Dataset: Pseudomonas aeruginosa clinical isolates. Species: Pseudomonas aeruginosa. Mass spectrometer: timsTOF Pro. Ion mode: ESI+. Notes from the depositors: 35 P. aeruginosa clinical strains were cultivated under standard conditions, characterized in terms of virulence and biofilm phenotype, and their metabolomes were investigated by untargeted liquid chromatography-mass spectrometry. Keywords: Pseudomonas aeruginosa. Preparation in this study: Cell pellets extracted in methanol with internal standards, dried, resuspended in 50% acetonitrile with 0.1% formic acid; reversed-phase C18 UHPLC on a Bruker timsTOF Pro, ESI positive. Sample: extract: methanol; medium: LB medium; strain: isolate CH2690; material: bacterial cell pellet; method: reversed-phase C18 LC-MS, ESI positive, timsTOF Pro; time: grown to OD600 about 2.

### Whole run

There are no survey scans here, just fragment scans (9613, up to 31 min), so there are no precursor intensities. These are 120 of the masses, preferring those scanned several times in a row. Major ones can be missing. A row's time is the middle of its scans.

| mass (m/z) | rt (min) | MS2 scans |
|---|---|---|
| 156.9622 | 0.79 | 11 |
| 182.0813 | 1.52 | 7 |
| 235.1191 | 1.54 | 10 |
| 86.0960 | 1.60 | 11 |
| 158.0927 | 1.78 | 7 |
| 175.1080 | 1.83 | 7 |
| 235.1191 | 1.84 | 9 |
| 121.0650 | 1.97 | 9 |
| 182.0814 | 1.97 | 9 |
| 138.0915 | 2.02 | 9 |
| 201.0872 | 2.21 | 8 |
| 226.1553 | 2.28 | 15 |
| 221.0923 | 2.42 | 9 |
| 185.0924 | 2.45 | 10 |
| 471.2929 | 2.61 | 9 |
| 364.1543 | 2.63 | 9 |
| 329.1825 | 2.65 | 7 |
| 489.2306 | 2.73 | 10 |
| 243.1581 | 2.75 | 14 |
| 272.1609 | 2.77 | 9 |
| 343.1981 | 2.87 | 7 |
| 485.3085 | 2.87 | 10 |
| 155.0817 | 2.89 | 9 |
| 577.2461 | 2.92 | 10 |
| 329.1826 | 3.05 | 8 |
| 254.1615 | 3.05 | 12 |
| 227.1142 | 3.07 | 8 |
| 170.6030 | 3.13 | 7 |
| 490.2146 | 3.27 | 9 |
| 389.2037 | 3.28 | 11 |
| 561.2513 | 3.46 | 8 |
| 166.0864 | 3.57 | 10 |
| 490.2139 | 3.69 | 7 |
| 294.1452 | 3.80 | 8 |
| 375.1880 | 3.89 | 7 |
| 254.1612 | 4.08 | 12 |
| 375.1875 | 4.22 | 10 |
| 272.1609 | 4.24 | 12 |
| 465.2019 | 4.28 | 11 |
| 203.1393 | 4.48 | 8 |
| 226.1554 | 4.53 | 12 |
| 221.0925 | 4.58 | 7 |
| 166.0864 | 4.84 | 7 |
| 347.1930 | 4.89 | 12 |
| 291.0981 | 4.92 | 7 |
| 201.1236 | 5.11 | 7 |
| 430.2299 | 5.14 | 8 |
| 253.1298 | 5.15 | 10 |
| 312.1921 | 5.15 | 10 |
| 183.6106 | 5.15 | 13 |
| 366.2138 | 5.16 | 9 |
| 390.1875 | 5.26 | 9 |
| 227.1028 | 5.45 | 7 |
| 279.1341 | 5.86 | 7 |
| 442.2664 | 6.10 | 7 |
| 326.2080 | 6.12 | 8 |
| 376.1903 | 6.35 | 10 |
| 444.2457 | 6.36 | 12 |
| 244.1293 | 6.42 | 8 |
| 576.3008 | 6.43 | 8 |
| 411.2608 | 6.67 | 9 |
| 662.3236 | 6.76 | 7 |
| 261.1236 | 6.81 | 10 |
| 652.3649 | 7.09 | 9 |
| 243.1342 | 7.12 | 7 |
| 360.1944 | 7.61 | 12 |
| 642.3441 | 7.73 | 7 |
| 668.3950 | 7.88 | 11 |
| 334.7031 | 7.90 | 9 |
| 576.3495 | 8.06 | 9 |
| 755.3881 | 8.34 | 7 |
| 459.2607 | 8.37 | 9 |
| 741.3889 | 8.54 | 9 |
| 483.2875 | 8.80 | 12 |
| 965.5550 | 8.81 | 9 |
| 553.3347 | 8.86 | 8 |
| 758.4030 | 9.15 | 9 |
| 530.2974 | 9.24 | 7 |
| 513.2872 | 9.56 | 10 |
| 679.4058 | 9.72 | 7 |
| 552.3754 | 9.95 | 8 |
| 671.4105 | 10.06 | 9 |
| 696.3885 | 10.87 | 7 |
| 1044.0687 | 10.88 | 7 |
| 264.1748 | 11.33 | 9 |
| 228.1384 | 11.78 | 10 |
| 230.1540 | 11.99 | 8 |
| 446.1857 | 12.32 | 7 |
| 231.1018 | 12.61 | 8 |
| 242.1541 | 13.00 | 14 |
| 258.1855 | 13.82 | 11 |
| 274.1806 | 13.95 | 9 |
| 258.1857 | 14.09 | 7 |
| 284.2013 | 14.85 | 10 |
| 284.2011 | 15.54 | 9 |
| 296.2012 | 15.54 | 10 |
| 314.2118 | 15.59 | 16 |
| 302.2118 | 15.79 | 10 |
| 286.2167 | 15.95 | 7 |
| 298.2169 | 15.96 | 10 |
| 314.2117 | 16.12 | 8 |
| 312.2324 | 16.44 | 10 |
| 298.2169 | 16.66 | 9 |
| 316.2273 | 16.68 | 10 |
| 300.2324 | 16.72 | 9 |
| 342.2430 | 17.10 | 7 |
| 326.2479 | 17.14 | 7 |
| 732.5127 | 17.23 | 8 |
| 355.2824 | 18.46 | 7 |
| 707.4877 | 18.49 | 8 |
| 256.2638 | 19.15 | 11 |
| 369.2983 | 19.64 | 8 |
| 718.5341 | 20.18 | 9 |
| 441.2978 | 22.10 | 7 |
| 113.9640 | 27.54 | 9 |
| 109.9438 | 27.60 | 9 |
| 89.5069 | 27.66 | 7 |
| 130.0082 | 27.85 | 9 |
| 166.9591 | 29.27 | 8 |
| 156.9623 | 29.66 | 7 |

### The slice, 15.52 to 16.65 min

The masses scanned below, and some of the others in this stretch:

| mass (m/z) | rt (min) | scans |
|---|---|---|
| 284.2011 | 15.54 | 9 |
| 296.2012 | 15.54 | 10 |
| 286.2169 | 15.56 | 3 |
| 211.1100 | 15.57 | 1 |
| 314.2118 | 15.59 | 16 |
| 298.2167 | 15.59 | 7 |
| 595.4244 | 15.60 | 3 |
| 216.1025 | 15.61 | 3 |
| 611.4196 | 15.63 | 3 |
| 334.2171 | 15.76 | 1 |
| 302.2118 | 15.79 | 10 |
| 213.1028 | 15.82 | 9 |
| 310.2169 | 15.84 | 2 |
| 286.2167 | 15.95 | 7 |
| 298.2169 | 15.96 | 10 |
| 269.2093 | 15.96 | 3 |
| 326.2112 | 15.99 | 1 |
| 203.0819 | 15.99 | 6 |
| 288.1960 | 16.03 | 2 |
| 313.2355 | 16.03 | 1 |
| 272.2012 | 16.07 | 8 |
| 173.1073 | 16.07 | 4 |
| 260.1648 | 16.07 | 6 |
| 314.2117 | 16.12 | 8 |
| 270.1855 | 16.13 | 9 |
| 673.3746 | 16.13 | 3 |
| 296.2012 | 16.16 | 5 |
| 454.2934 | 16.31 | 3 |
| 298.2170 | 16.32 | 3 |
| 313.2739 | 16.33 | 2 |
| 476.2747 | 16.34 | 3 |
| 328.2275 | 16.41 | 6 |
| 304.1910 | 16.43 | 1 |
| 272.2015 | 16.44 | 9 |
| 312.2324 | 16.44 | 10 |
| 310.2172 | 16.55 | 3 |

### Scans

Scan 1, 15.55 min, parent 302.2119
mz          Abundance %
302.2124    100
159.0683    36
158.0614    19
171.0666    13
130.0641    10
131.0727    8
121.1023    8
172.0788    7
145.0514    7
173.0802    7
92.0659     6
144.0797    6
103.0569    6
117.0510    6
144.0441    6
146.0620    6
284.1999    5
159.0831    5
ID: Likely formula C19H27NO2 ([M+H]+, ion C19H28NO2+).

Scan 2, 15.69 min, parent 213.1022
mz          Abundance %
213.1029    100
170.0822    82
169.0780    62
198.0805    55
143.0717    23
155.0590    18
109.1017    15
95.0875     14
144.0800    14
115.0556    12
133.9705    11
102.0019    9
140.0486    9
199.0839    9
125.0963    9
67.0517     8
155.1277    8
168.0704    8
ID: Ion formula C13H13N2O+; adduct and structure open. This scan alone may not settle the call.

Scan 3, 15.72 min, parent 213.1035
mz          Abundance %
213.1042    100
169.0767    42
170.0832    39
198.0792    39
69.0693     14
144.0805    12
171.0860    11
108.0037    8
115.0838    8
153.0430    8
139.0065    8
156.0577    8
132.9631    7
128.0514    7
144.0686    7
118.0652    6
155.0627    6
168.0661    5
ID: By mass alone: 169.0767 C11H9N2+, 144.0805 C10H10N+, 118.0652 C8H8N+, 69.0693 C5H9+. No confident formula. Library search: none.

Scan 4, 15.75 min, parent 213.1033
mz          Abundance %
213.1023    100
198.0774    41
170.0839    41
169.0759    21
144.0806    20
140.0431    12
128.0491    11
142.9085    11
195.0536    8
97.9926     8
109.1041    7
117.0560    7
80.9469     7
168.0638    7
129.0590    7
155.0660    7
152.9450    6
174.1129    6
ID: Ion formula C13H13N2O+; adduct and structure open. This scan alone may not settle the call.

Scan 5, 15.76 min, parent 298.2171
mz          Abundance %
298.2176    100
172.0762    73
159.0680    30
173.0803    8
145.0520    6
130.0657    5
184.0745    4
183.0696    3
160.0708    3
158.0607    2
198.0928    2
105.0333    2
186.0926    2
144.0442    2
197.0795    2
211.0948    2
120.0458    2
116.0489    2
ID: [M+H]+ of C20H27NO; a weak lead is CCCCCCCCC=CCc1cc(=O)c2ccccc2[nH]1 or something close to it. Confidence 0.51. Likely class: Quinolines and derivatives.
Peak formulas, by exact mass:
298.2176 C20H28NO+ precursor
172.0762 C11H10NO+
159.0680 C10H9NO+•
130.0657 C9H8N+

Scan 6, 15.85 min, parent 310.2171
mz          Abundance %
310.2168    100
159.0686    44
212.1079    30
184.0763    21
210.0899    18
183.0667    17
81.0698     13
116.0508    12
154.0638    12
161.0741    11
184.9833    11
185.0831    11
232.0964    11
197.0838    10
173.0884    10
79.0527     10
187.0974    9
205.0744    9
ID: Tentative formulas, best first: C21H28NO+ 0.66. Top candidate: [M+H]+ of C21H27NO. Assuming C21H28NO+: assigned product ions: 212.1079 C14H14NO+, 184.0763 C12H10NO+, 81.0698 C6H9+. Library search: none.

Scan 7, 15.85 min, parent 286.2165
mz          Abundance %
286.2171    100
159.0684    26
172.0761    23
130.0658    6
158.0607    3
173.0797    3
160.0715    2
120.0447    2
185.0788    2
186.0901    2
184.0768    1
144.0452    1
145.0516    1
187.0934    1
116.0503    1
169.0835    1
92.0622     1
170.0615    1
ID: [M+H]+ of C19H27NO; a weak lead is 2-Decyl-1H-quinolin-4-one, CCCCCCCCCCc1cc(=O)c2ccccc2[nH]1 or something close to it. Confidence 0.60. Likely class: Quinolines and derivatives.
Peak formulas, by exact mass:
286.2171 C19H28NO+ precursor
172.0761 C11H10NO+
159.0684 C10H9NO+•
158.0607 C10H8NO+
144.0452 C9H6NO+
130.0658 C9H8N+
120.0447 C7H6NO+

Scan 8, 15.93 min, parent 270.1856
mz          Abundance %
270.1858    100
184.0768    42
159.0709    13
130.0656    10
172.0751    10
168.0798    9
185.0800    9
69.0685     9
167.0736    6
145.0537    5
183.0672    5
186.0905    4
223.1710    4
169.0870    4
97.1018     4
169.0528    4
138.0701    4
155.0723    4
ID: By mass alone: 130.0656 C9H8N+, 97.1018 C7H13+. No confident formula. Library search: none.

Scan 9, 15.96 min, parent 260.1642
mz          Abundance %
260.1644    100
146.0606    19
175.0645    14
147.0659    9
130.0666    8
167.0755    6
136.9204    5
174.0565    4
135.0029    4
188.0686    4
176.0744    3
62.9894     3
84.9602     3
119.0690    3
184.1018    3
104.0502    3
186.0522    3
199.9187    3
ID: [M+H]+ of C16H21NO2; a weak lead is 2-heptyl-3-hydroxy-4(1H)-Quinolone, CCCCCCCc1nc2ccccc2c(O)c1O or something close to it.

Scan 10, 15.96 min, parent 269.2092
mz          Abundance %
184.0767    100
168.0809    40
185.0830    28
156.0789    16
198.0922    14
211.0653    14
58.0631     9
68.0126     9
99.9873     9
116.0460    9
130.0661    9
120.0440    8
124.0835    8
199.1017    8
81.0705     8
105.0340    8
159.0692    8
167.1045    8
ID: By mass alone: 68.0126 C3H2NO+. No confident formula. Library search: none.

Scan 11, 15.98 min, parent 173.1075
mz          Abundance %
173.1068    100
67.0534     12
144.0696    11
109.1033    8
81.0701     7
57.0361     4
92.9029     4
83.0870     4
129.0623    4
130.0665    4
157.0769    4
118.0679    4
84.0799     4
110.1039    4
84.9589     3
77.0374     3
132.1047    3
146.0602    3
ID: Best ion formula, uncertain: C11H13N2+.

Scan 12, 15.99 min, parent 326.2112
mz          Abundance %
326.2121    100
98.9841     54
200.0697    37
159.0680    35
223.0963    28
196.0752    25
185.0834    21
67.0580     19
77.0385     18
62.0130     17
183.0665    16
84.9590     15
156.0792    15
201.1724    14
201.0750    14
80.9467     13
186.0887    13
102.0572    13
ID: Ion formula C21H28NO2+; adduct and structure open. This scan alone may not settle the call. Much of the strong signal is not assigned to this ion.

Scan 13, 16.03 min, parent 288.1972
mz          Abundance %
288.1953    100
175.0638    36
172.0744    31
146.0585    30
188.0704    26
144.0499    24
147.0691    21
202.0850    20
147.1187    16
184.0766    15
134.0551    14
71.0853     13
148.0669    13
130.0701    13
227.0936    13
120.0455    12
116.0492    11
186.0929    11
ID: By mass alone: 116.0492 C8H6N+, 71.0853 C5H11+. No confident formula. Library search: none.

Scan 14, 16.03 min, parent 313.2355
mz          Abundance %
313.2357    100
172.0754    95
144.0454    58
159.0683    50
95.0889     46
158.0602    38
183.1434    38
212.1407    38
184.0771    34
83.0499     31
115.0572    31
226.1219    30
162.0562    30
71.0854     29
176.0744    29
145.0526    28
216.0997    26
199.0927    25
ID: By mass alone: 83.0499 C5H7O+, 71.0854 C5H11+. No confident formula. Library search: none.

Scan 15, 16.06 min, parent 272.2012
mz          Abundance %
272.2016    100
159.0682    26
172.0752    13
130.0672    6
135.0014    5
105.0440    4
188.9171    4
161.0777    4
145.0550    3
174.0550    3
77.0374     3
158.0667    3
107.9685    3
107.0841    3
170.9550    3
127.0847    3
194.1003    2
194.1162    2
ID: [M+H]+ of C18H25NO; a weak lead is 2-Nonylquinolin-4(1h)-One, CCCCCCCCCc1cc(=O)c2ccccc2[nH]1 or something close to it.

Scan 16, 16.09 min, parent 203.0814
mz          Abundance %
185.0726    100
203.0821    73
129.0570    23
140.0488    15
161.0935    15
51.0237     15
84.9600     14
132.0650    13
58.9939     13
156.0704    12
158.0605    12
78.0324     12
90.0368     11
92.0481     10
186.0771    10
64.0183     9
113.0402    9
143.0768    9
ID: Ion formula C11H11N2O2+; adduct and structure open.

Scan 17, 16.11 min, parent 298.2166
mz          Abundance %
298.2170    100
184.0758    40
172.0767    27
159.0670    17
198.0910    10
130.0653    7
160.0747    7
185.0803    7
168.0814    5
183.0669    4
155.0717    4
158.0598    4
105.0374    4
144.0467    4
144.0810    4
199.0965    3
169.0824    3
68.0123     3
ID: By mass alone: 144.0810 C10H10N+, 130.0653 C9H8N+. No confident formula. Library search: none.

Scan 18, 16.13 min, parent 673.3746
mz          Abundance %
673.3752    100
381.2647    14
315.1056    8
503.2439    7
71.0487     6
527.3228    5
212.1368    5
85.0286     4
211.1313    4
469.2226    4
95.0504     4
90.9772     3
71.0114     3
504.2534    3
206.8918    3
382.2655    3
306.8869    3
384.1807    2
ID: Best ion formula, uncertain: C32H58NaO13+. This scan alone may not settle the call.

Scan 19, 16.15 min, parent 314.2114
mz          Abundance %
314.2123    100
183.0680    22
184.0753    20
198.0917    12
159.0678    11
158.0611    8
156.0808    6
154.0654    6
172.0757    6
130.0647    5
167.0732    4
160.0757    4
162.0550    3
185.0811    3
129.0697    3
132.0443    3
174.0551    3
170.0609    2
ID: Tentative formulas, best first: C20H28NO2+ 0.85. Top candidate: [M+H]+ of C20H27NO2. Assuming C20H28NO2+: assigned ions: 198.0917 C13H12NO+, 184.0753 C12H10NO+, 174.0551 C10H8NO2+, 172.0757 C11H10NO+, 170.0609 C11H8NO+, 162.0550 C9H8NO2+, 160.0757 C10H10NO+, 158.0611 C10H8NO+, 156.0808 C11H10N+, 154.0654 C11H8N+, 132.0443 C8H6NO+, 130.0647 C9H8N+, 129.0697 C10H9+. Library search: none.

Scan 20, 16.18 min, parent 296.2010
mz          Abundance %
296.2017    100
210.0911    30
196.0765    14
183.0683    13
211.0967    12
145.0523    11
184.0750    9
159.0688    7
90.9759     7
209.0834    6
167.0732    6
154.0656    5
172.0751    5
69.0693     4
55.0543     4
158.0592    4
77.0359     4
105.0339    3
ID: Ion formula C20H26NO+; adduct and structure open. Confidence 0.98.
Peak formulas, by exact mass:
296.2017 C20H26NO+ precursor
210.0911 C14H12NO+ (C6H14 lost)
196.0765 C13H10NO+
184.0750 C12H10NO+
183.0683 C12H9NO+•
172.0751 C11H10NO+
167.0732 C12H9N+•
159.0688 C10H9NO+•
154.0656 C11H8N+
145.0523 C9H7NO+•
105.0339 C7H5O+
69.0693 C5H9+
55.0543 C4H7+

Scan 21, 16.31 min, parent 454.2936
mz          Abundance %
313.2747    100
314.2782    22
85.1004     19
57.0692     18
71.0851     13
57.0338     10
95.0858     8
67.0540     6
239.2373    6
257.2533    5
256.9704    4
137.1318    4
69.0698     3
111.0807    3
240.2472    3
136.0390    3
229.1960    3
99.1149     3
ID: LPE 16:0, C21H44NO7P, [M+H]+; lysophosphatidylethanolamine by its class-specific fragments.
Peak formulas, by exact mass:
313.2747 C19H37O3+
239.2373 C16H31O+
95.0858 C7H11+
85.1004 C6H13+
71.0851 C5H11+
67.0540 C5H7+
57.0692 C4H9+
57.0338 C3H5O+

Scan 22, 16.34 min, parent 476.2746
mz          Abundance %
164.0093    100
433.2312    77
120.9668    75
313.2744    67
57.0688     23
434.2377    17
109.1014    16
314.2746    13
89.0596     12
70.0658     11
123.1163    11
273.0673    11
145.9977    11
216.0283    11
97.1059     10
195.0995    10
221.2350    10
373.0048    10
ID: Elutes with scan 21, and the two masses fit one molecule, C21H44NO7P, as [M+H]+ there and [M+Na]+ here. So this ion is probably C21H44NNaO7P+.
Peak formulas, by exact mass:
433.2312 C19H39NaO7P+ (C2H5N lost)
313.2744 C19H37O3+
195.0995 C9H16NaO3+
164.0093 C2H8NNaO4P+
145.9977 C2H6NNaO3P+
123.1163 C9H15+
109.1014 C8H13+
89.0596 C4H9O2+
70.0658 C4H8N+

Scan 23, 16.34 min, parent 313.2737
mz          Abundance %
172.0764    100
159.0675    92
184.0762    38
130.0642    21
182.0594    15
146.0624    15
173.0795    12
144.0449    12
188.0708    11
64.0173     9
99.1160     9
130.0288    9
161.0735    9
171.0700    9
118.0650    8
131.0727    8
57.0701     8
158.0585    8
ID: By mass alone: 57.0701 C4H9+. No confident formula. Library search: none.

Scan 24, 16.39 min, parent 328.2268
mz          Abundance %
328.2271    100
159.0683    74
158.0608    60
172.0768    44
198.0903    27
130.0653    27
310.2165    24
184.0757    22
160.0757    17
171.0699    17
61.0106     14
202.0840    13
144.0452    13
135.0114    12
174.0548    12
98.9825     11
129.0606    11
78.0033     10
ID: Likely formula C21H29NO2 ([M+H]+, ion C21H30NO2+). Confidence 0.74. Likely class: Quinolines and derivatives.
Ranked candidates for C21H29NO2 [M+H]+:
CCCCCCCCCCC=Cc1cc(=O)c2ccccc2n1O (in silico) (6%)
1-hydroxy-3-methyl-2-[(E)-undec-2-enyl]quinolin-4-one, CCCCCCCCC=CCc1c(C)c(=O)c2ccccc2n1O (5%)
none of these (89%)
Peak formulas, by exact mass:
328.2271 C21H30NO2+ precursor
310.2165 C21H28NO+ (H2O lost)
184.0757 C12H10NO+
174.0548 C10H8NO2+
172.0768 C11H10NO+
160.0757 C10H10NO+
159.0683 C10H9NO+•
158.0608 C10H8NO+
144.0452 C9H6NO+
130.0653 C9H8N+

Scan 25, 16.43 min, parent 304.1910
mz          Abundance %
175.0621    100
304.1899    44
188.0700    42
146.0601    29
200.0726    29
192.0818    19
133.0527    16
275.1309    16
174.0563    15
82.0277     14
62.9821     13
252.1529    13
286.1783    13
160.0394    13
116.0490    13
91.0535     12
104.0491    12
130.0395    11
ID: Ion formula C18H26NO3+; adduct and structure open. Confidence 0.98.
Peak formulas, by exact mass:
304.1899 C18H26NO3+ precursor
188.0700 C11H10NO2+
175.0621 C10H9NO2+•
160.0394 C9H6NO2+
146.0601 C9H8NO+
133.0527 C8H7NO+•
116.0490 C8H6N+
104.0491 C7H6N+
91.0535 C7H7+

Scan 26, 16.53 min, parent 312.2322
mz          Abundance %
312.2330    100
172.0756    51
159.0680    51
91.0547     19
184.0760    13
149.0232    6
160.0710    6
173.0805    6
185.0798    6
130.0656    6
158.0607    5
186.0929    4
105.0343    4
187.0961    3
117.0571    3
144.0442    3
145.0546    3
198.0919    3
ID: Likely formula C21H29NO ([M+H]+, ion C21H30NO+). Confidence 0.84. Likely class: Quinolines and derivatives.
Ranked candidates for C21H29NO [M+H]+:
2-(3'-(2'-hexylcyclopropyl)propyl)-4-hydroxyquinoline, CCCCCCC1CC1CCCc1cc(=O)c2ccccc2[nH]1 (14%)
CCCCCCCCC=CCCc1cc(=O)c2ccccc2[nH]1 (in silico) (8%)
none of these (78%)
Peak formulas, by exact mass:
312.2330 C21H30NO+ precursor
198.0919 C13H12NO+
184.0760 C12H10NO+
172.0756 C11H10NO+
159.0680 C10H9NO+•
158.0607 C10H8NO+
144.0442 C9H6NO+
130.0656 C9H8N+
105.0343 C7H5O+
91.0547 C7H7+

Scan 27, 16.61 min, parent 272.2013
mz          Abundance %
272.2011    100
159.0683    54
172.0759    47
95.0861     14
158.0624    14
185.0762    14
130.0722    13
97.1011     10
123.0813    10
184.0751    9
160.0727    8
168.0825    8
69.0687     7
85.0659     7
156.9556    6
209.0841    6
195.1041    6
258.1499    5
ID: Likely formula C18H25NO ([M+H]+, ion C18H26NO+). Confidence 0.91. Likely class: Quinolines and derivatives.
Ranked candidates for C18H25NO [M+H]+:
2-Nonylquinolin-4(1h)-One, CCCCCCCCCc1cc(=O)c2ccccc2[nH]1 (18%)
none of these (82%)
Peak formulas, by exact mass:
272.2011 C18H26NO+ precursor
172.0759 C11H10NO+
159.0683 C10H9NO+•
123.0813 C8H11O+
97.1011 C7H13+
95.0861 C7H11+

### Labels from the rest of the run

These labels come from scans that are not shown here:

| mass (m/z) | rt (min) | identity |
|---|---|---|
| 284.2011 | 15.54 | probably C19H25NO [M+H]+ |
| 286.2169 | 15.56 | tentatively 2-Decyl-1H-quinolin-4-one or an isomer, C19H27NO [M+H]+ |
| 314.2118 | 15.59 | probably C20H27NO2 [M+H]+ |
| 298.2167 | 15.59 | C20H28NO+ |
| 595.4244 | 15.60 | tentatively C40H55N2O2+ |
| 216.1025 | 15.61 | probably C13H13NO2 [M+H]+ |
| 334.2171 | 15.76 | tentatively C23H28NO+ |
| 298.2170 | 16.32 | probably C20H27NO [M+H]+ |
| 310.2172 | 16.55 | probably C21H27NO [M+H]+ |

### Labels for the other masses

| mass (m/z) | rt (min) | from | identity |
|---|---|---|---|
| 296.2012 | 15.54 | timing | probably [M+H-H2O]+ of the molecule that gives 314.2118 (C20H27NO2) |
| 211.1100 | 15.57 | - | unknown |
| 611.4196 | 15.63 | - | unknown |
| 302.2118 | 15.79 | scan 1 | probably C19H27NO2 [M+H]+ |
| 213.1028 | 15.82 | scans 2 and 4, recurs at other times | probably C13H13N2O+ (perhaps background, or a peak's tail) |
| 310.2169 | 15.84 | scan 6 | unknown |
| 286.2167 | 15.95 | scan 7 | tentatively 2-Decyl-1H-quinolin-4-one or an isomer, C19H27NO [M+H]+ |
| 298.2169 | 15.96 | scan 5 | tentatively CCCCCCCCC=CCc1cc(=O)c2ccccc2[nH]1 or an isomer, C20H27NO [M+H]+ |
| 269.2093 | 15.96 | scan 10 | unknown |
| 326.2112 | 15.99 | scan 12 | probably C21H28NO2+ (the spectrum may be mixed) |
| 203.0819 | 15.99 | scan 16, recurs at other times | probably C11H11N2O2+ (perhaps background, or a peak's tail) |
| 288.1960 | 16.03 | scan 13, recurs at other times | unknown (perhaps background, or a peak's tail) |
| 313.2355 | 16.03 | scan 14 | unknown |
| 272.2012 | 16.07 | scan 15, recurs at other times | tentatively 2-Nonylquinolin-4(1h)-One or an isomer, C18H25NO [M+H]+ (perhaps background, or a peak's tail) |
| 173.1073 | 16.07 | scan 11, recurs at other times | tentatively C11H13N2+ (perhaps background, or a peak's tail) |
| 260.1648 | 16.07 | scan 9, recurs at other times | tentatively 2-heptyl-3-hydroxy-4(1H)-Quinolone or an isomer, C16H21NO2 [M+H]+ (perhaps background, or a peak's tail) |
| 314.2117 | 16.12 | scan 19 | unknown |
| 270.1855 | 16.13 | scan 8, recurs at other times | unknown (perhaps background, or a peak's tail) |
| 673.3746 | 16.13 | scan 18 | tentatively C32H58NaO13+ |
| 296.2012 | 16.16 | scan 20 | C20H26NO+ |
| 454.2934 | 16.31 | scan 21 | LPE 16:0, C21H44NO7P [M+H]+ |
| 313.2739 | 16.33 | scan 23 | unknown |
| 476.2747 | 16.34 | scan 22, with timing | probably [M+Na]+ of the molecule that gives 454.2934 (LPE 16:0) |
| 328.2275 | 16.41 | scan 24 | probably C21H29NO2 [M+H]+ |
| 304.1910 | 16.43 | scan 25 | C18H26NO3+ |
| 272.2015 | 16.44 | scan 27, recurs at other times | probably C18H25NO [M+H]+ (perhaps background, or a peak's tail) |
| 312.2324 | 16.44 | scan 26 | probably C21H29NO [M+H]+ |

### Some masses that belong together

- At 15.59 min, 2 masses probably come from one molecule, C20H27NO2: 314.2118 [M+H]+ and 296.2012 [M+H-H2O]+.
- At 16.31 min, 2 masses probably come from one molecule, LPE 16:0 (C21H44NO7P): 454.2934 [M+H]+ and 476.2747 [M+Na]+.